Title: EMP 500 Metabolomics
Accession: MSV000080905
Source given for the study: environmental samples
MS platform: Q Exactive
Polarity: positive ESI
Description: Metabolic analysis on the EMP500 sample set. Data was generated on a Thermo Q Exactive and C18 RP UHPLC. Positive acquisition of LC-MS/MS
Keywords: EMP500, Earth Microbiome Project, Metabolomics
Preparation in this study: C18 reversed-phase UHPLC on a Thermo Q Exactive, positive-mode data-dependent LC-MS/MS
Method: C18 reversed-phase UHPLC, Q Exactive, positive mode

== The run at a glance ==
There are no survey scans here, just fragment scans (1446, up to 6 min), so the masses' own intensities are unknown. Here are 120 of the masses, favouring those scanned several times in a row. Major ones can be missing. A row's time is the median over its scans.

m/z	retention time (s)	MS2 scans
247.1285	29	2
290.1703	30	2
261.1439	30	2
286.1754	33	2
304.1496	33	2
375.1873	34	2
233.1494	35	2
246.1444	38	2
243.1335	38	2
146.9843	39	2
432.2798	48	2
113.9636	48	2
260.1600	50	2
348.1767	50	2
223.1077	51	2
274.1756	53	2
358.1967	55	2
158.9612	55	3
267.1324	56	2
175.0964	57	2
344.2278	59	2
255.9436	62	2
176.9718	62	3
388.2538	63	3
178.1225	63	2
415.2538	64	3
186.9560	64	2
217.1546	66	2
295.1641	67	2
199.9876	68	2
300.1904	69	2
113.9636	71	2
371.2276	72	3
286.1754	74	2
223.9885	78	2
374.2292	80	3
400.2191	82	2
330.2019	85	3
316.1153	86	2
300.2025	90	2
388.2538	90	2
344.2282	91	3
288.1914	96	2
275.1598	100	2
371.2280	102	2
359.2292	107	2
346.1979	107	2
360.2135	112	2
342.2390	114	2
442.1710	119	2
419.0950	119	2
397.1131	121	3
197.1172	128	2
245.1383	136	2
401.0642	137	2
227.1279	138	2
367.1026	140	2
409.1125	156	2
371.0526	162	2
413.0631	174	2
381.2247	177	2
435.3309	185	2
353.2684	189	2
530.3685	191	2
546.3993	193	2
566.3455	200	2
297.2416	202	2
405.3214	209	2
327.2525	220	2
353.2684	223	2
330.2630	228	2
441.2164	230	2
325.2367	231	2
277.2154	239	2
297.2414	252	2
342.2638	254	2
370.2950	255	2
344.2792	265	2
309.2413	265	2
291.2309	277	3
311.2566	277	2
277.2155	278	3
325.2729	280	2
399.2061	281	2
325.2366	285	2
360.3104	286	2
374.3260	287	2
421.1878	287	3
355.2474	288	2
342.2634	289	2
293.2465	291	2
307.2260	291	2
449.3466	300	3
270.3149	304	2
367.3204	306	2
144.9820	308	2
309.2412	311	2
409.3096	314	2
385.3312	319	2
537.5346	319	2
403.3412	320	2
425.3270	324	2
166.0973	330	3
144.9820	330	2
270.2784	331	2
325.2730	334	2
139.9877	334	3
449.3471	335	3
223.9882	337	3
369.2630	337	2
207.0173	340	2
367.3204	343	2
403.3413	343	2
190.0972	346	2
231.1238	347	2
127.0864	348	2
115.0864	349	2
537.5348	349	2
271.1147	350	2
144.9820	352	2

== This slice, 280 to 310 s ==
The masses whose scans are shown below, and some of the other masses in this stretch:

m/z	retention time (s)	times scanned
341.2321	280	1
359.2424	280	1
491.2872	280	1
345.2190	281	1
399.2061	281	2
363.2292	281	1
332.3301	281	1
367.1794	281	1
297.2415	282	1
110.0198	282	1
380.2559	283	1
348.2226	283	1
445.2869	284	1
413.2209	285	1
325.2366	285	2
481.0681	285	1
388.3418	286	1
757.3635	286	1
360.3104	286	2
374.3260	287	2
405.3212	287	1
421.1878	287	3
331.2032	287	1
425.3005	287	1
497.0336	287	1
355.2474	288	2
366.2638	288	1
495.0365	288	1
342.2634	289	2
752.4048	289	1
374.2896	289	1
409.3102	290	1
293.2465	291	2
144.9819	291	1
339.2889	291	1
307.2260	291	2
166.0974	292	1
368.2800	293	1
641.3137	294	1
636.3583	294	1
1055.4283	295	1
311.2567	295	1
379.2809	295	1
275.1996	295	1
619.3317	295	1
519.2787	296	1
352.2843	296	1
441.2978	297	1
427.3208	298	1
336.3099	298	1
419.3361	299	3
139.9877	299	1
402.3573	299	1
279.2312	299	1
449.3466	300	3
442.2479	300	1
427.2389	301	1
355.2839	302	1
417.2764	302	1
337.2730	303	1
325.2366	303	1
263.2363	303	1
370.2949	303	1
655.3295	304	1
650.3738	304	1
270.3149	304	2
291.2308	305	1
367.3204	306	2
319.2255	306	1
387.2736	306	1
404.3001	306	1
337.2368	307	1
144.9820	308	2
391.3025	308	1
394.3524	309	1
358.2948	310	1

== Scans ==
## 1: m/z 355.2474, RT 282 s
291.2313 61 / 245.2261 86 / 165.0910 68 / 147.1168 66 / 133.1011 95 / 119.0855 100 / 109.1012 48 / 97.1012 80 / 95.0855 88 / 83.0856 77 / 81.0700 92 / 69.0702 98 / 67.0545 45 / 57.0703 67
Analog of Nephromopsic acid (CCCCCCCCCCCCCC1OC(=O)C(C)C1C(=O)O); mass difference +27.9949, +CO. That gives C20H34O5 ([M+H]+). The link is tentative.
Peaks:
  m/z 291.2313 C19H31O2+ (loss of CH2O2 + H2O)
  m/z 245.2261 C18H29+ (loss of C2H6O5)
  m/z 165.0910 C10H13O2+ (loss of C10H22O3)
  m/z 147.1168 C11H15+
  m/z 133.1011 C10H13+
  m/z 119.0855 C9H11+
  m/z 109.1012 C8H13+
  m/z 97.1012 C7H13+
  m/z 95.0855 C7H11+
  m/z 83.0856 C6H11+
  m/z 81.0700 C6H9+
  m/z 69.0702 C5H9+
  m/z 67.0545 C5H7+
  m/z 57.0703 C4H9+

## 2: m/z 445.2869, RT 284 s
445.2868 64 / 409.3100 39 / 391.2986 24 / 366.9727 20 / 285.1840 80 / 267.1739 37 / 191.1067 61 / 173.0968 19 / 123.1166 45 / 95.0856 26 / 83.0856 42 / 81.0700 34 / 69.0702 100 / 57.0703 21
Losses from the precursor: HCl to 409.3100. Low-mass fragments fit 123.1166 C9H15+, 95.0856 C7H11+, 83.0856 C6H11+, 81.0700 C6H9+, 69.0702 C5H9+, 57.0703 C4H9+.

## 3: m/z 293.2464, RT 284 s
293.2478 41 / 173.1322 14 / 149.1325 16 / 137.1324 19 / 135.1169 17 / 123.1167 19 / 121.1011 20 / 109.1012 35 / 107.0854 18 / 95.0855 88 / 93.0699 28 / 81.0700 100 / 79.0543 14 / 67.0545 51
Composition C19H33O2+; not identified further. (p = 1.00).
Peaks:
  m/z 293.2478 precursor
  m/z 149.1325 C11H17+ (loss of C8H16O2)
  m/z 137.1324 C10H17+ (loss of C9H16O2)
  m/z 135.1169 C10H15+ (loss of C9H18O2)
  m/z 123.1167 C9H15+ (loss of C10H18O2)
  m/z 121.1011 C9H13+ (loss of C10H20O2)
  m/z 109.1012 C8H13+ (loss of C11H20O2)
  m/z 107.0854 C8H11+ (loss of C11H22O2)
  m/z 95.0855 C7H11+ (loss of C12H22O2)
  m/z 93.0699 C7H9+
  m/z 81.0700 C6H9+
  m/z 79.0543 C6H7+
  m/z 67.0545 C5H7+

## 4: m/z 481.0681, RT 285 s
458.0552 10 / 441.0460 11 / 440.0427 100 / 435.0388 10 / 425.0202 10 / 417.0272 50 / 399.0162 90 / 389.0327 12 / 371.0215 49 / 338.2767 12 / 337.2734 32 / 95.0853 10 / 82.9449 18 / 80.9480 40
Low-mass fragments fit 95.0853 C7H11+.

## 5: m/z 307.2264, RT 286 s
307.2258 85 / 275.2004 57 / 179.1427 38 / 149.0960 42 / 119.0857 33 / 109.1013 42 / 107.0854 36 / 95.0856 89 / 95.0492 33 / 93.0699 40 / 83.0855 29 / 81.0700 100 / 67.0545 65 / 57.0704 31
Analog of FA 18:3 methyl ester; mass difference +13.9793, +O -H2. That gives C19H30O3 ([M+H]+). Reads as CH2 oxidized to a carbonyl. The formula is firmer than the structure.
Peaks:
  m/z 307.2258 precursor
  m/z 275.2004 C18H27O2+ (loss of CH4O)
  m/z 149.0960 C10H13O+ (loss of C9H18O2)
  m/z 119.0857 C9H11+ (loss of C10H20O3)
  m/z 109.1013 C8H13+ (loss of C11H18O3)
  m/z 107.0854 C8H11+
  m/z 95.0856 C7H11+
  m/z 95.0492 C6H7O+
  m/z 93.0699 C7H9+
  m/z 83.0855 C6H11+
  m/z 81.0700 C6H9+
  m/z 67.0545 C5H7+
  m/z 57.0704 C4H9+

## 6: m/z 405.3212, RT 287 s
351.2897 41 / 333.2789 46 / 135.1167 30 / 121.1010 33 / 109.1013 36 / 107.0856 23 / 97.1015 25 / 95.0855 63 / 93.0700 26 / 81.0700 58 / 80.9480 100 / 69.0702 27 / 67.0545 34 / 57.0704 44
C22H45O6+; most likely C22H44O6 as [M+H]+. No structure assigned. (p = 0.94).
Peaks:
  m/z 351.2897 C22H39O3+ (loss of 3 H2O)
  m/z 333.2789 C22H37O2+
  m/z 135.1167 C10H15+
  m/z 121.1010 C9H13+
  m/z 109.1013 C8H13+
  m/z 107.0856 C8H11+
  m/z 97.1015 C7H13+
  m/z 95.0855 C7H11+
  m/z 93.0700 C7H9+
  m/z 81.0700 C6H9+
  m/z 69.0702 C5H9+
  m/z 67.0545 C5H7+
  m/z 57.0704 C4H9+
Structure candidates for C22H44O6 [M+H]+, most likely first:
  3,5,10,14,15-pentahydroxy-12,16-dimethylicosan-2-one, CCCCC(C)C(O)C(O)CC(C)CC(O)CCCCC(O)CC(O)C(C)=O, p=0.10
  9,10,12,13-tetrahydroxydocosanoic acid, CCCCCCCCCC(O)C(O)CC(O)C(O)CCCCCCCC(=O)O, p=0.06
  CCCCCCCC(O)C(O)CCC(O)C(O)CCCCCCCCC(=O)O (in silico), p=0.05
  not listed, p=0.79

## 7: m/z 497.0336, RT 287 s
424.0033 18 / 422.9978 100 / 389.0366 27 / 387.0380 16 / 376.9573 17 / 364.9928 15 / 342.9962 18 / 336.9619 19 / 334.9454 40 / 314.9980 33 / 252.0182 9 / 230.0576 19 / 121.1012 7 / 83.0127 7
Losses from the precursor: C5H8O4 to 364.9928. Low-mass fragments fit 121.1012 C9H13+, 83.0127 C4H3O2+.

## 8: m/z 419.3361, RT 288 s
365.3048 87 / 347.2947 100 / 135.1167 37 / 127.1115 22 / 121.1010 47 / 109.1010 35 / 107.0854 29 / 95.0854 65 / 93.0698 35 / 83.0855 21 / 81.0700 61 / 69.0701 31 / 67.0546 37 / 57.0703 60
C23H47O6+; most likely C23H46O6 as [M+H]+. No structure assigned. (p = 0.95). Likely class: Fatty Acyls.
Peaks:
  m/z 365.3048 C23H41O3+ (loss of 3 H2O)
  m/z 347.2947 C23H39O2+
  m/z 135.1167 C10H15+
  m/z 127.1115 C8H15O+
  m/z 121.1010 C9H13+
  m/z 109.1010 C8H13+
  m/z 107.0854 C8H11+
  m/z 95.0854 C7H11+
  m/z 93.0698 C7H9+
  m/z 83.0855 C6H11+
  m/z 81.0700 C6H9+
  m/z 69.0701 C5H9+
  m/z 67.0546 C5H7+
  m/z 57.0703 C4H9+
Structure candidates for C23H46O6 [M+H]+, most likely first:
  9,10,12,13-tetrahydroxytricosanoic acid, CCCCCCCCCCC(O)C(O)CC(O)C(O)CCCCCCCC(=O)O, p=0.11
  CCCCCCCC(O)C(O)CCC(O)C(O)CCCCCCCCCC(=O)O (in silico), p=0.07
  not listed, p=0.82

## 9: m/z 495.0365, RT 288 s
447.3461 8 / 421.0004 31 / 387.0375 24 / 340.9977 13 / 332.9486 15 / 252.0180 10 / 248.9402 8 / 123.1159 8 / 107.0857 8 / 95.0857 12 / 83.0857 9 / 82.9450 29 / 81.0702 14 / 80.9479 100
Low-mass fragments fit 107.0857 C8H11+, 95.0857 C7H11+, 83.0857 C6H11+, 81.0702 C6H9+.

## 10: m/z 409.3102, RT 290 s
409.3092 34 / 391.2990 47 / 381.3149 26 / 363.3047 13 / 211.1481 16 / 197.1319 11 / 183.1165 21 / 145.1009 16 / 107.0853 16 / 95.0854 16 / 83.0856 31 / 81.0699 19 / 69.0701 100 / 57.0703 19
Ion formula probably C28H41O2+. (p = 0.81).
Peaks:
  m/z 409.3092 precursor
  m/z 391.2990 C28H39O+ (loss of H2O)
  m/z 381.3149 C27H41O+ (loss of CO)
  m/z 363.3047 C27H39+ (loss of CH2O2)
  m/z 211.1481 C16H19+ (loss of C12H22O2)
  m/z 197.1319 C15H17+
  m/z 183.1165 C14H15+
  m/z 145.1009 C11H13+
  m/z 107.0853 C8H11+
  m/z 95.0854 C7H11+
  m/z 83.0856 C6H11+
  m/z 81.0699 C6H9+
  m/z 69.0701 C5H9+
  m/z 57.0703 C4H9+

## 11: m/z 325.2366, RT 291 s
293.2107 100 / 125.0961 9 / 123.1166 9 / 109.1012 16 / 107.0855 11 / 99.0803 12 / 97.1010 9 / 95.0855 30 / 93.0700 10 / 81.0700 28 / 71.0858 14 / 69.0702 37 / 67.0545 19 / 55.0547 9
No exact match. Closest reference: FA 18:2;O ([M+H]+ 297.2424), shifted by +27.9949 (+CO). Formula C19H32O4, [M+H]+. The formula is firmer than the structure.
Peaks:
  m/z 125.0961 C8H13O+
  m/z 123.1166 C9H15+
  m/z 109.1012 C8H13+
  m/z 107.0855 C8H11+
  m/z 99.0803 C6H11O+
  m/z 97.1010 C7H13+
  m/z 95.0855 C7H11+
  m/z 93.0700 C7H9+
  m/z 81.0700 C6H9+
  m/z 71.0858 C5H11+
  m/z 69.0702 C5H9+
  m/z 67.0545 C5H7+
  m/z 55.0547 C4H7+

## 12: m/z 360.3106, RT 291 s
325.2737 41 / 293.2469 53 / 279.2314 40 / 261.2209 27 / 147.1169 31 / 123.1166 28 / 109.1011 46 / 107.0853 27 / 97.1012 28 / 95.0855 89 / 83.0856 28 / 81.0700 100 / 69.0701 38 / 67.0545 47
C20H42NO4+; most likely C20H38O4 as [M+NH4]+. No structure assigned. (p = 0.95).
Peaks:
  m/z 325.2737 C20H37O3+ (loss of H2O + NH3)
  m/z 293.2469 C19H33O2+
  m/z 279.2314 C18H31O2+
  m/z 261.2209 C18H29O+
  m/z 147.1169 C11H15+
  m/z 123.1166 C9H15+
  m/z 109.1011 C8H13+
  m/z 107.0853 C8H11+
  m/z 97.1012 C7H13+
  m/z 95.0855 C7H11+
  m/z 83.0856 C6H11+
  m/z 81.0700 C6H9+
  m/z 69.0701 C5H9+
  m/z 67.0545 C5H7+

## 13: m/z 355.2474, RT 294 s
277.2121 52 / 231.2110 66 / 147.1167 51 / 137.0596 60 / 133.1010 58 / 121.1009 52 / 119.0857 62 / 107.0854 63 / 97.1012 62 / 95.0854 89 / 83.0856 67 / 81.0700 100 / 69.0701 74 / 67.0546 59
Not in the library, but it fragments like FA 20:3;O2 offset by +15.9949 = +O. Formula C20H34O5, [M+H]+. The link is tentative.
Peaks:
  m/z 147.1167 C11H15+
  m/z 133.1010 C10H13+
  m/z 121.1009 C9H13+
  m/z 119.0857 C9H11+
  m/z 107.0854 C8H11+
  m/z 97.1012 C7H13+
  m/z 95.0854 C7H11+
  m/z 83.0856 C6H11+
  m/z 81.0700 C6H9+
  m/z 69.0701 C5H9+
  m/z 67.0546 C5H7+

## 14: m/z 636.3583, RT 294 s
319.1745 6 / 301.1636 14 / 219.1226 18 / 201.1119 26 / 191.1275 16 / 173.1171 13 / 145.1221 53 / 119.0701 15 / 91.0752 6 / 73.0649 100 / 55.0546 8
C30H54NO13+; most likely C30H50O13 as [M+NH4]+. No structure assigned. (p = 0.94).
Peaks:
  m/z 319.1745 C15H27O7+
  m/z 301.1636 C15H25O6+
  m/z 219.1226 C10H19O5+
  m/z 201.1119 C10H17O4+
  m/z 191.1275 C9H19O4+
  m/z 173.1171 C9H17O3+
  m/z 145.1221 C8H17O2+
  m/z 119.0701 C5H11O3+
  m/z 91.0752 C4H11O2+
  m/z 73.0649 C4H9O+
  m/z 55.0546 C4H7+

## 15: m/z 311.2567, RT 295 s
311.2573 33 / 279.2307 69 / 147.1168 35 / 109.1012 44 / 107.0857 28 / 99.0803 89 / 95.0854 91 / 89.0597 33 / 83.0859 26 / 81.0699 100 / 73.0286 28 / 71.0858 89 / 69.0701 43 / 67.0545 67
A weak lead: FA 18:2;O methyl ester, C19H34O3, [M+H]+. (p = 0.65).
Peaks:
  m/z 311.2573 precursor
  m/z 279.2307 C18H31O2+ (loss of CH4O)
  m/z 147.1168 C11H15+
  m/z 109.1012 C8H13+
  m/z 107.0857 C8H11+
  m/z 99.0803 C6H11O+
  m/z 95.0854 C7H11+
  m/z 83.0859 C6H11+
  m/z 81.0699 C6H9+
  m/z 73.0286 C3H5O2+
  m/z 71.0858 C5H11+
  m/z 69.0701 C5H9+
  m/z 67.0545 C5H7+

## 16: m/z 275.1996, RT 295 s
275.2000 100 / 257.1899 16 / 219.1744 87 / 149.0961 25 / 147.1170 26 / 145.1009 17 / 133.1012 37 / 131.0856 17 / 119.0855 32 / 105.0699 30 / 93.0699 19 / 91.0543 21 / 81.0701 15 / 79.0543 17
Composition C18H27O2+; not identified further. May be an in-source fragment. (p = 1.00).
Peaks:
  m/z 275.2000 precursor
  m/z 257.1899 C18H25O+ (loss of H2O)
  m/z 219.1744 C15H23O+ (loss of C3H4O)
  m/z 149.0961 C10H13O+ (loss of C8H14O)
  m/z 147.1170 C11H15+ (loss of C7H12O2)
  m/z 145.1009 C11H13+ (loss of C7H14O2)
  m/z 133.1012 C10H13+ (loss of C8H14O2)
  m/z 131.0856 C10H11+ (loss of C8H16O2)
  m/z 119.0855 C9H11+ (loss of C9H16O2)
  m/z 105.0699 C8H9+ (loss of C10H18O2)
  m/z 93.0699 C7H9+ (loss of C11H18O2)
  m/z 91.0543 C7H7+ (loss of C11H20O2)
  m/z 81.0701 C6H9+ (loss of C12H18O2)
  m/z 79.0543 C6H7+ (loss of C12H20O2)

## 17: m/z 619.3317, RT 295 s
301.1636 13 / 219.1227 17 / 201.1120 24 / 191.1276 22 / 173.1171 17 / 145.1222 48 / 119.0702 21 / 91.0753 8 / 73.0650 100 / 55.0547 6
Elutes with scan 14, and together they fit one molecule, C30H50O13, as [M+NH4]+ there and [M+H]+ here. The ion is then C30H51O13+.
Peaks:
  m/z 301.1636 C15H25O6+
  m/z 219.1227 C10H19O5+
  m/z 201.1120 C10H17O4+
  m/z 191.1276 C9H19O4+
  m/z 173.1171 C9H17O3+
  m/z 145.1222 C8H17O2+
  m/z 119.0702 C5H11O3+
  m/z 91.0753 C4H11O2+
  m/z 73.0650 C4H9O+
  m/z 55.0547 C4H7+

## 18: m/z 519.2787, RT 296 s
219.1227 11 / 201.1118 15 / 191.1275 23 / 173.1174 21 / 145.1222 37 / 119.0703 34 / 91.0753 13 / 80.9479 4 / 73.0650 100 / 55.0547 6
Ranked ion formulas (unconfirmed): C25H43O11+, score 0.78. If C25H43O11+: assigned ions: 219.1227 C10H19O5+, 201.1118 C10H17O4+, 191.1275 C9H19O4+, 173.1174 C9H17O3+, 145.1222 C8H17O2+, 119.0703 C5H11O3+, 91.0753 C4H11O2+, 73.0650 C4H9O+, 55.0547 C4H7+.

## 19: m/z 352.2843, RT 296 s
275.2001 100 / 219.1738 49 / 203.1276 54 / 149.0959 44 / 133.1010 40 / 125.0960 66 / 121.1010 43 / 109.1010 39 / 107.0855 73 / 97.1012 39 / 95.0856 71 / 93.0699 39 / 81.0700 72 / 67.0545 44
Composition C21H38NO3+; not identified further. (p = 1.00).
Peaks:
  m/z 275.2001 C18H27O2+
  m/z 219.1738 C15H23O+ (loss of C6H15NO2)
  m/z 149.0959 C10H13O+
  m/z 133.1010 C10H13+
  m/z 125.0960 C8H13O+
  m/z 121.1010 C9H13+
  m/z 109.1010 C8H13+
  m/z 107.0855 C8H11+
  m/z 97.1012 C7H13+
  m/z 95.0856 C7H11+
  m/z 93.0699 C7H9+
  m/z 81.0700 C6H9+
  m/z 67.0545 C5H7+

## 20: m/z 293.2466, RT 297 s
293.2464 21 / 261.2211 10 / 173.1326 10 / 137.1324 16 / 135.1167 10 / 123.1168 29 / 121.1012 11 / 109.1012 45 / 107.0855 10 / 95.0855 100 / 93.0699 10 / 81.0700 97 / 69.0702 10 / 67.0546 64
Elutes with scan 15, and the two masses fit one molecule, C19H34O3, as [M+H]+ there and [M+H-H2O]+ here. That would make the ion C19H33O2+.
Peaks:
  m/z 293.2464 precursor
  m/z 261.2211 C18H29O+ (loss of CH4O)
  m/z 137.1324 C10H17+ (loss of C9H16O2)
  m/z 135.1167 C10H15+ (loss of C9H18O2)
  m/z 123.1168 C9H15+ (loss of C10H18O2)
  m/z 121.1012 C9H13+ (loss of C10H20O2)
  m/z 109.1012 C8H13+ (loss of C11H20O2)
  m/z 107.0855 C8H11+ (loss of C11H22O2)
  m/z 95.0855 C7H11+ (loss of C12H22O2)
  m/z 93.0699 C7H9+
  m/z 81.0700 C6H9+
  m/z 69.0702 C5H9+
  m/z 67.0546 C5H7+

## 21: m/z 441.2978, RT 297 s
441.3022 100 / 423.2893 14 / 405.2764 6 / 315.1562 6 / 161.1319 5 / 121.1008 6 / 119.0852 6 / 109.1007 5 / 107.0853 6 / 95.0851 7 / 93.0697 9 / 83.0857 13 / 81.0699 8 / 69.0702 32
Composition C28H41O4+; not identified further. (p = 0.99).
Peaks:
  m/z 441.3022 precursor
  m/z 423.2893 C28H39O3+ (loss of H2O)
  m/z 405.2764 C28H37O2+ (loss of 2 H2O)
  m/z 161.1319 C12H17+
  m/z 121.1008 C9H13+
  m/z 119.0852 C9H11+
  m/z 109.1007 C8H13+
  m/z 107.0853 C8H11+
  m/z 95.0851 C7H11+
  m/z 93.0697 C7H9+
  m/z 83.0857 C6H11+
  m/z 81.0699 C6H9+
  m/z 69.0702 C5H9+

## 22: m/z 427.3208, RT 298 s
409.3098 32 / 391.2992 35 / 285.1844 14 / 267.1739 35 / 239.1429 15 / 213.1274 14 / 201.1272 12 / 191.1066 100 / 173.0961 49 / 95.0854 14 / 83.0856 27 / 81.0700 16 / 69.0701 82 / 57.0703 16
Composition C28H43O3+; not identified further. (p = 1.00).
Peaks:
  m/z 409.3098 C28H41O2+ (loss of H2O)
  m/z 391.2992 C28H39O+ (loss of 2 H2O)
  m/z 285.1844 C19H25O2+ (loss of C9H18O)
  m/z 267.1739 C19H23O+ (loss of C9H20O2)
  m/z 239.1429 C17H19O+ (loss of C11H24O2)
  m/z 213.1274 C15H17O+
  m/z 201.1272 C14H17O+
  m/z 191.1066 C12H15O2+
  m/z 173.0961 C12H13O+
  m/z 95.0854 C7H11+
  m/z 83.0856 C6H11+
  m/z 81.0700 C6H9+
  m/z 69.0701 C5H9+
  m/z 57.0703 C4H9+

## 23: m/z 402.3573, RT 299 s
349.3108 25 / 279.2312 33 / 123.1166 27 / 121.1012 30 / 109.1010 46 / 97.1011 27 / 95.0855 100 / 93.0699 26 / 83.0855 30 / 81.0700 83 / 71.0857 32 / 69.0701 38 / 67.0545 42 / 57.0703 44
Best formula C23H44O4 as [M+NH4]+; not identified further.
Peaks:
  m/z 349.3108 C23H41O2+ (loss of 2 H2O + NH3)
  m/z 123.1166 C9H15+
  m/z 121.1012 C9H13+
  m/z 109.1010 C8H13+
  m/z 97.1011 C7H13+
  m/z 95.0855 C7H11+
  m/z 93.0699 C7H9+
  m/z 83.0855 C6H11+
  m/z 81.0700 C6H9+
  m/z 71.0857 C5H11+
  m/z 69.0701 C5H9+
  m/z 67.0545 C5H7+
  m/z 57.0703 C4H9+

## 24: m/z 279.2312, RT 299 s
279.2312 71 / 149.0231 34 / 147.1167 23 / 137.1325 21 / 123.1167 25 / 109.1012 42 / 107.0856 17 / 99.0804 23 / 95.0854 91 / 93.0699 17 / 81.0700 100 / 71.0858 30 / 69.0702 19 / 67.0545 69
Composition C18H31O2+; not identified further. (p = 1.00). Likely class: Fatty Acyls.
Peaks:
  m/z 279.2312 precursor
  m/z 147.1167 C11H15+ (loss of C7H16O2)
  m/z 137.1325 C10H17+ (loss of C8H14O2)
  m/z 123.1167 C9H15+ (loss of C9H16O2)
  m/z 109.1012 C8H13+ (loss of C10H18O2)
  m/z 107.0856 C8H11+ (loss of C10H20O2)
  m/z 99.0804 C6H11O+ (loss of C12H20O)
  m/z 95.0854 C7H11+ (loss of C11H20O2)
  m/z 93.0699 C7H9+ (loss of C11H22O2)
  m/z 81.0700 C6H9+ (loss of C12H22O2)
  m/z 71.0858 C5H11+
  m/z 69.0702 C5H9+
  m/z 67.0545 C5H7+

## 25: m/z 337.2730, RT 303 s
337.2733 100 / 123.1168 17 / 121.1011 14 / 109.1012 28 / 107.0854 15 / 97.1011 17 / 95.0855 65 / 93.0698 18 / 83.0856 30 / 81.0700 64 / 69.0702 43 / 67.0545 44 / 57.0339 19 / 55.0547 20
Composition C21H37O3+; not identified further. (p = 1.00).
Peaks:
  m/z 337.2733 precursor
  m/z 123.1168 C9H15+
  m/z 121.1011 C9H13+
  m/z 109.1012 C8H13+
  m/z 107.0854 C8H11+
  m/z 97.1011 C7H13+
  m/z 95.0855 C7H11+
  m/z 93.0698 C7H9+
  m/z 83.0856 C6H11+
  m/z 81.0700 C6H9+
  m/z 69.0702 C5H9+
  m/z 67.0545 C5H7+
  m/z 57.0339 C3H5O+
  m/z 55.0547 C4H7+

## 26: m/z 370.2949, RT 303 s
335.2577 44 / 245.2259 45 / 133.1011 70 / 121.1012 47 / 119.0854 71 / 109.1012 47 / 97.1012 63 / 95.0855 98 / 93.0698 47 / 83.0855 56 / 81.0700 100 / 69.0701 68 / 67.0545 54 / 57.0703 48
Level 3: related to the [M+NH4]+ ion of Isorangiformic acid, CCCCCCCCCCCCCCC(C(=O)O)C(CC(=O)O)C(=O)OC, with -H2O2 (-34.0055 Da). Ion C21H40NO4+, neutral C21H36O4. Most simply H2O2 fewer, position undetermined. The formula is firmer than the structure.
Peaks:
  m/z 335.2577 C21H35O3+ (loss of H2O + NH3)
  m/z 245.2259 C18H29+
  m/z 133.1011 C10H13+
  m/z 121.1012 C9H13+
  m/z 119.0854 C9H11+
  m/z 109.1012 C8H13+
  m/z 97.1012 C7H13+
  m/z 95.0855 C7H11+
  m/z 93.0698 C7H9+
  m/z 83.0855 C6H11+
  m/z 81.0700 C6H9+
  m/z 69.0701 C5H9+
  m/z 67.0545 C5H7+
  m/z 57.0703 C4H9+

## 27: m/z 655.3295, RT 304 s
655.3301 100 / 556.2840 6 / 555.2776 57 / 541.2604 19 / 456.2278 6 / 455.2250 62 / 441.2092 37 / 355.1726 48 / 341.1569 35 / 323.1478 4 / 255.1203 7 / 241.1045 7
Tentatively COC(=O)C(OC(=O)C(OC(=O)C(OC(=O)C(OC(=O)C(OC(=O)C(O)C(C)C)C(C)C)C(C)C)C(C)C)C(C)C)C(C)C (C31H52O13, [M+Na]+). (p = 0.67). Likely class: Carboxylic acids and derivatives.
Peaks:
  m/z 655.3301 precursor
  m/z 556.2840 C26H45NaO11+•
  m/z 541.2604 C25H42NaO11+ (loss of C6H10O2)
  m/z 441.2092 C20H34NaO9+
  m/z 355.1726 C16H28NaO7+
  m/z 341.1569 C15H26NaO7+
  m/z 255.1203 C11H20NaO5+
  m/z 241.1045 C10H18NaO5+
Structure candidates for C31H52O13 [M+Na]+, most likely first:
  COC(=O)C(OC(=O)C(OC(=O)C(OC(=O)C(OC(=O)C(OC(=O)C(O)C(C)C)C(C)C)C(C)C)C(C)C)C(C)C)C(C)C, p=0.67
  not listed, p=0.33

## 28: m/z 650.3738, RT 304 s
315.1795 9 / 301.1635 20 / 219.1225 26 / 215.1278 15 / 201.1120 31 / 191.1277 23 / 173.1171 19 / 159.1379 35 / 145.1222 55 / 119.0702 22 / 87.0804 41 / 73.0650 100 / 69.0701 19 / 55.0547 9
Appears at about the same time as scan 27, and together they fit one molecule, C31H52O13, as [M+Na]+ there and [M+NH4]+ here. That would make the ion C31H56NO13+.
Peaks:
  m/z 315.1795 C16H27O6+
  m/z 301.1635 C15H25O6+
  m/z 219.1225 C10H19O5+
  m/z 215.1278 C11H19O4+
  m/z 201.1120 C10H17O4+
  m/z 191.1277 C9H19O4+
  m/z 173.1171 C9H17O3+
  m/z 159.1379 C9H19O2+
  m/z 145.1222 C8H17O2+
  m/z 119.0702 C5H11O3+
  m/z 87.0804 C5H11O+
  m/z 73.0650 C4H9O+
  m/z 69.0701 C5H9+
  m/z 55.0547 C4H7+

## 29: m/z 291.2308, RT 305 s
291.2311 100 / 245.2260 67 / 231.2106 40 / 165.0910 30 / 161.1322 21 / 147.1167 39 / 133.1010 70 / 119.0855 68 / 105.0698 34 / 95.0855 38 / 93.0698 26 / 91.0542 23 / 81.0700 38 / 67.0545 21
Composition C19H31O2+; not identified further. (p = 1.00).
Peaks:
  m/z 291.2311 precursor
  m/z 245.2260 C18H29+ (loss of CH2O2)
  m/z 231.2106 C17H27+ (loss of C2H4O2)
  m/z 165.0910 C10H13O2+ (loss of C9H18)
  m/z 161.1322 C12H17+ (loss of C7H14O2)
  m/z 147.1167 C11H15+ (loss of C8H16O2)
  m/z 133.1010 C10H13+ (loss of C9H18O2)
  m/z 119.0855 C9H11+ (loss of C10H20O2)
  m/z 105.0698 C8H9+ (loss of C11H22O2)
  m/z 95.0855 C7H11+ (loss of C12H20O2)
  m/z 93.0698 C7H9+ (loss of C12H22O2)
  m/z 91.0542 C7H7+
  m/z 81.0700 C6H9+
  m/z 67.0545 C5H7+

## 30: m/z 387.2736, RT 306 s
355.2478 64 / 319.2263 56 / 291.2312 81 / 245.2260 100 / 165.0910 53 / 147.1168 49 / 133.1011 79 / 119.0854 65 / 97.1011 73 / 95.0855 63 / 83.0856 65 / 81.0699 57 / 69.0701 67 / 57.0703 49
C21H39O6+; most likely C21H38O6 as [M+H]+. No structure assigned. (p = 0.99).
Peaks:
  m/z 355.2478 C20H35O5+ (loss of CH4O)
  m/z 319.2263 C20H31O3+
  m/z 291.2312 C19H31O2+
  m/z 245.2260 C18H29+
  m/z 165.0910 C10H13O2+
  m/z 147.1168 C11H15+
  m/z 133.1011 C10H13+
  m/z 119.0854 C9H11+
  m/z 97.1011 C7H13+
  m/z 95.0855 C7H11+
  m/z 83.0856 C6H11+
  m/z 81.0699 C6H9+
  m/z 69.0701 C5H9+
  m/z 57.0703 C4H9+
Structure candidates for C21H38O6 [M+H]+, most likely first:
  Isorangiformic acid, CCCCCCCCCCCCCCC(C(=O)O)C(CC(=O)O)C(=O)OC, p=0.04
  2-(2-methoxy-2-oxoethyl)-3-tetradecylbutanedioic acid, CCCCCCCCCCCCCCC(C(=O)O)C(CC(=O)OC)C(=O)O, p=0.04
  Rangiformic acid, CCCCCCCCCCCCCCC(C(=O)OC)C(CC(=O)O)C(=O)O, p=0.04
  not listed, p=0.88

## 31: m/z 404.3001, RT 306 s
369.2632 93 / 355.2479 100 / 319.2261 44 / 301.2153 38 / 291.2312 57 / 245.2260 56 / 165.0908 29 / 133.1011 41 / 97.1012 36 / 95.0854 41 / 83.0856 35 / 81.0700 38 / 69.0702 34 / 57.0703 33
Comes out with scan 30, and together they fit one molecule, C21H38O6, as [M+H]+ there and [M+NH4]+ here. The ion is then C21H42NO6+.
Peaks:
  m/z 369.2632 C21H37O5+ (loss of H2O + NH3)
  m/z 355.2479 C20H35O5+
  m/z 319.2261 C20H31O3+
  m/z 301.2153 C20H29O2+
  m/z 291.2312 C19H31O2+
  m/z 245.2260 C18H29+
  m/z 165.0908 C10H13O2+
  m/z 133.1011 C10H13+
  m/z 97.1012 C7H13+
  m/z 95.0854 C7H11+
  m/z 83.0856 C6H11+
  m/z 81.0700 C6H9+
  m/z 69.0702 C5H9+
  m/z 57.0703 C4H9+

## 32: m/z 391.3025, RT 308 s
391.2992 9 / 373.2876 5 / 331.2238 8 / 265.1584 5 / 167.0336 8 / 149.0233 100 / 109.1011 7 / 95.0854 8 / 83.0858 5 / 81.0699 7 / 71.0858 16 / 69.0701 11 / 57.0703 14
C21H43O6+; most likely C21H42O6 as [M+H]+. No structure assigned.

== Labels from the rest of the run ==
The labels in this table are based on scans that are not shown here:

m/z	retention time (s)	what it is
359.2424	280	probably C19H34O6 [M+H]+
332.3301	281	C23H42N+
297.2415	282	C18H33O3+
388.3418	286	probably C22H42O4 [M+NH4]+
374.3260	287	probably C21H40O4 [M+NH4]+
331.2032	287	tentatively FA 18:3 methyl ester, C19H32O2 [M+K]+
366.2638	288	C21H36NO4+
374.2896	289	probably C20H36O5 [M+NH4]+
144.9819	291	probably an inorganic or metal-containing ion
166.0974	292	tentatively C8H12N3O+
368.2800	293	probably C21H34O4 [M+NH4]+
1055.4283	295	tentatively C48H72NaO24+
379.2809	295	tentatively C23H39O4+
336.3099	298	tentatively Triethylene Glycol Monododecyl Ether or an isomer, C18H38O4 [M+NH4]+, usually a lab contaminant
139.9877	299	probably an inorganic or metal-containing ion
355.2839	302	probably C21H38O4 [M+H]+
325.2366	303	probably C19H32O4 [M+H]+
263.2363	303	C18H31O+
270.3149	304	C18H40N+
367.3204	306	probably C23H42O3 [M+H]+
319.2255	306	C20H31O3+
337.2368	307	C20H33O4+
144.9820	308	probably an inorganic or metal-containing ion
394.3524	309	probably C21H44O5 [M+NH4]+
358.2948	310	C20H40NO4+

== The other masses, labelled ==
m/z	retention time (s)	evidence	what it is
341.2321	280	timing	probably [M+H-H2O]+ of the molecule that gives 359.2424 (C19H34O6)
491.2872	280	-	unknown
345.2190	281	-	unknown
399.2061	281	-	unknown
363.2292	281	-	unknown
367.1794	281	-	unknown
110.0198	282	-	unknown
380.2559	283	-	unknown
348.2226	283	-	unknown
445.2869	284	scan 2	unknown
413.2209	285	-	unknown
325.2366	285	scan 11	probably C19H32O4 [M+H]+
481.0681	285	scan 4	unknown
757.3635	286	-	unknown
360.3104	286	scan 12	probably C20H38O4 [M+NH4]+
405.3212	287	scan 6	probably C22H44O6 [M+H]+
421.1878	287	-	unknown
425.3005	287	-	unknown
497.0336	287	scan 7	unknown
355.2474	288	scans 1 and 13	probably C20H34O5 [M+H]+
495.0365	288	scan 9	unknown
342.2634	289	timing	probably [M+NH4]+ of the molecule that gives 325.2366 (C19H32O4)
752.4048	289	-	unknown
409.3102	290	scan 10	tentatively C28H41O2+
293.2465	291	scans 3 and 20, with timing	probably [M+H-H2O]+ of the molecule that gives 311.2567 (tentatively FA 18:2;O methyl ester)
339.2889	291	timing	probably [M+H-H2O]+ of the molecule that gives 374.3260 (C21H40O4)
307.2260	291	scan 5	probably C19H30O3 [M+H]+
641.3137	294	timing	probably [M+Na]+ of the molecule that gives 636.3583 (C30H50O13)
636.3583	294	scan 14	probably C30H50O13 [M+NH4]+
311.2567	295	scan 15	tentatively FA 18:2;O methyl ester, C19H34O3 [M+H]+
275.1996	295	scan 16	C18H27O2+
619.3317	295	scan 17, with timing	probably [M+H]+ of the molecule that gives 636.3583 (C30H50O13)
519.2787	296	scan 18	unknown
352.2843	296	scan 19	C21H38NO3+
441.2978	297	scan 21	C28H41O4+
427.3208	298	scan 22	C28H43O3+
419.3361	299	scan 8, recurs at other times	probably C23H46O6 [M+H]+ (perhaps background, or a peak's tail)
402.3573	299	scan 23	probably C23H44O4 [M+NH4]+
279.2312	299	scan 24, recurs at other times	C18H31O2+ (perhaps background, or a peak's tail)
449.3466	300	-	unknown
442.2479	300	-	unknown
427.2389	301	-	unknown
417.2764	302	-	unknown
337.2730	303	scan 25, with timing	probably [M+H-H2O]+ of the molecule that gives 355.2839 (C21H38O4)
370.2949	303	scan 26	probably C21H36O4 [M+NH4]+
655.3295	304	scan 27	tentatively COC(=O)C(OC(=O)C(OC(=O)C(OC(=O)C(OC(=O)C(OC(=O)C(O)C(C)C)C(C)C)C(C)C)C(C)C)C(C)C)C(C)C, C31H52O13 [M+Na]+
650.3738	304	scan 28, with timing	probably [M+NH4]+ of the molecule that gives 655.3295 (C31H52O13)
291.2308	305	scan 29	C19H31O2+
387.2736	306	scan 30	probably C21H38O6 [M+H]+
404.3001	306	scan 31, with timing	probably [M+NH4]+ of the molecule that gives 387.2736 (C21H38O6)
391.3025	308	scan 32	probably C21H42O6 [M+H]+

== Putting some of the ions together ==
- At 280 s, 2 masses probably come from one molecule, C19H34O6: 359.2424 [M+H]+ and 341.2321 [M+H-H2O]+.
- At 285 s, 2 masses probably come from one molecule, C19H32O4: 325.2366 [M+H]+ and 342.2634 [M+NH4]+.
- At 287 s, 2 masses probably come from one molecule, C21H40O4: 374.3260 [M+NH4]+ and 339.2889 [M+H-H2O]+.
- At 294 s, 3 masses probably come from one molecule, C30H50O13: 636.3583 [M+NH4]+, 619.3317 [M+H]+ and 641.3137 [M+Na]+.
- At 295 s, 2 masses probably come from one molecule, tentatively FA 18:2;O methyl ester (C19H34O3): 311.2567 [M+H]+ and 293.2465 [M+H-H2O]+.
- At 302 s, 2 masses probably come from one molecule, C21H38O4: 355.2839 [M+H]+ and 337.2730 [M+H-H2O]+.
- At 304 s, 2 masses probably come from one molecule, tentatively COC(=O)C(OC(=O)C(OC(=O)C(OC(=O)C(OC(=O)C(OC(=O)C(O)C(C)C)C(C)C)C(C)C)C(C)C)C(C)C)C(C)C (C31H52O13): 655.3295 [M+Na]+ and 650.3738 [M+NH4]+.
- At 306 s, 2 masses probably come from one molecule, C21H38O6: 387.2736 [M+H]+ and 404.3001 [M+NH4]+.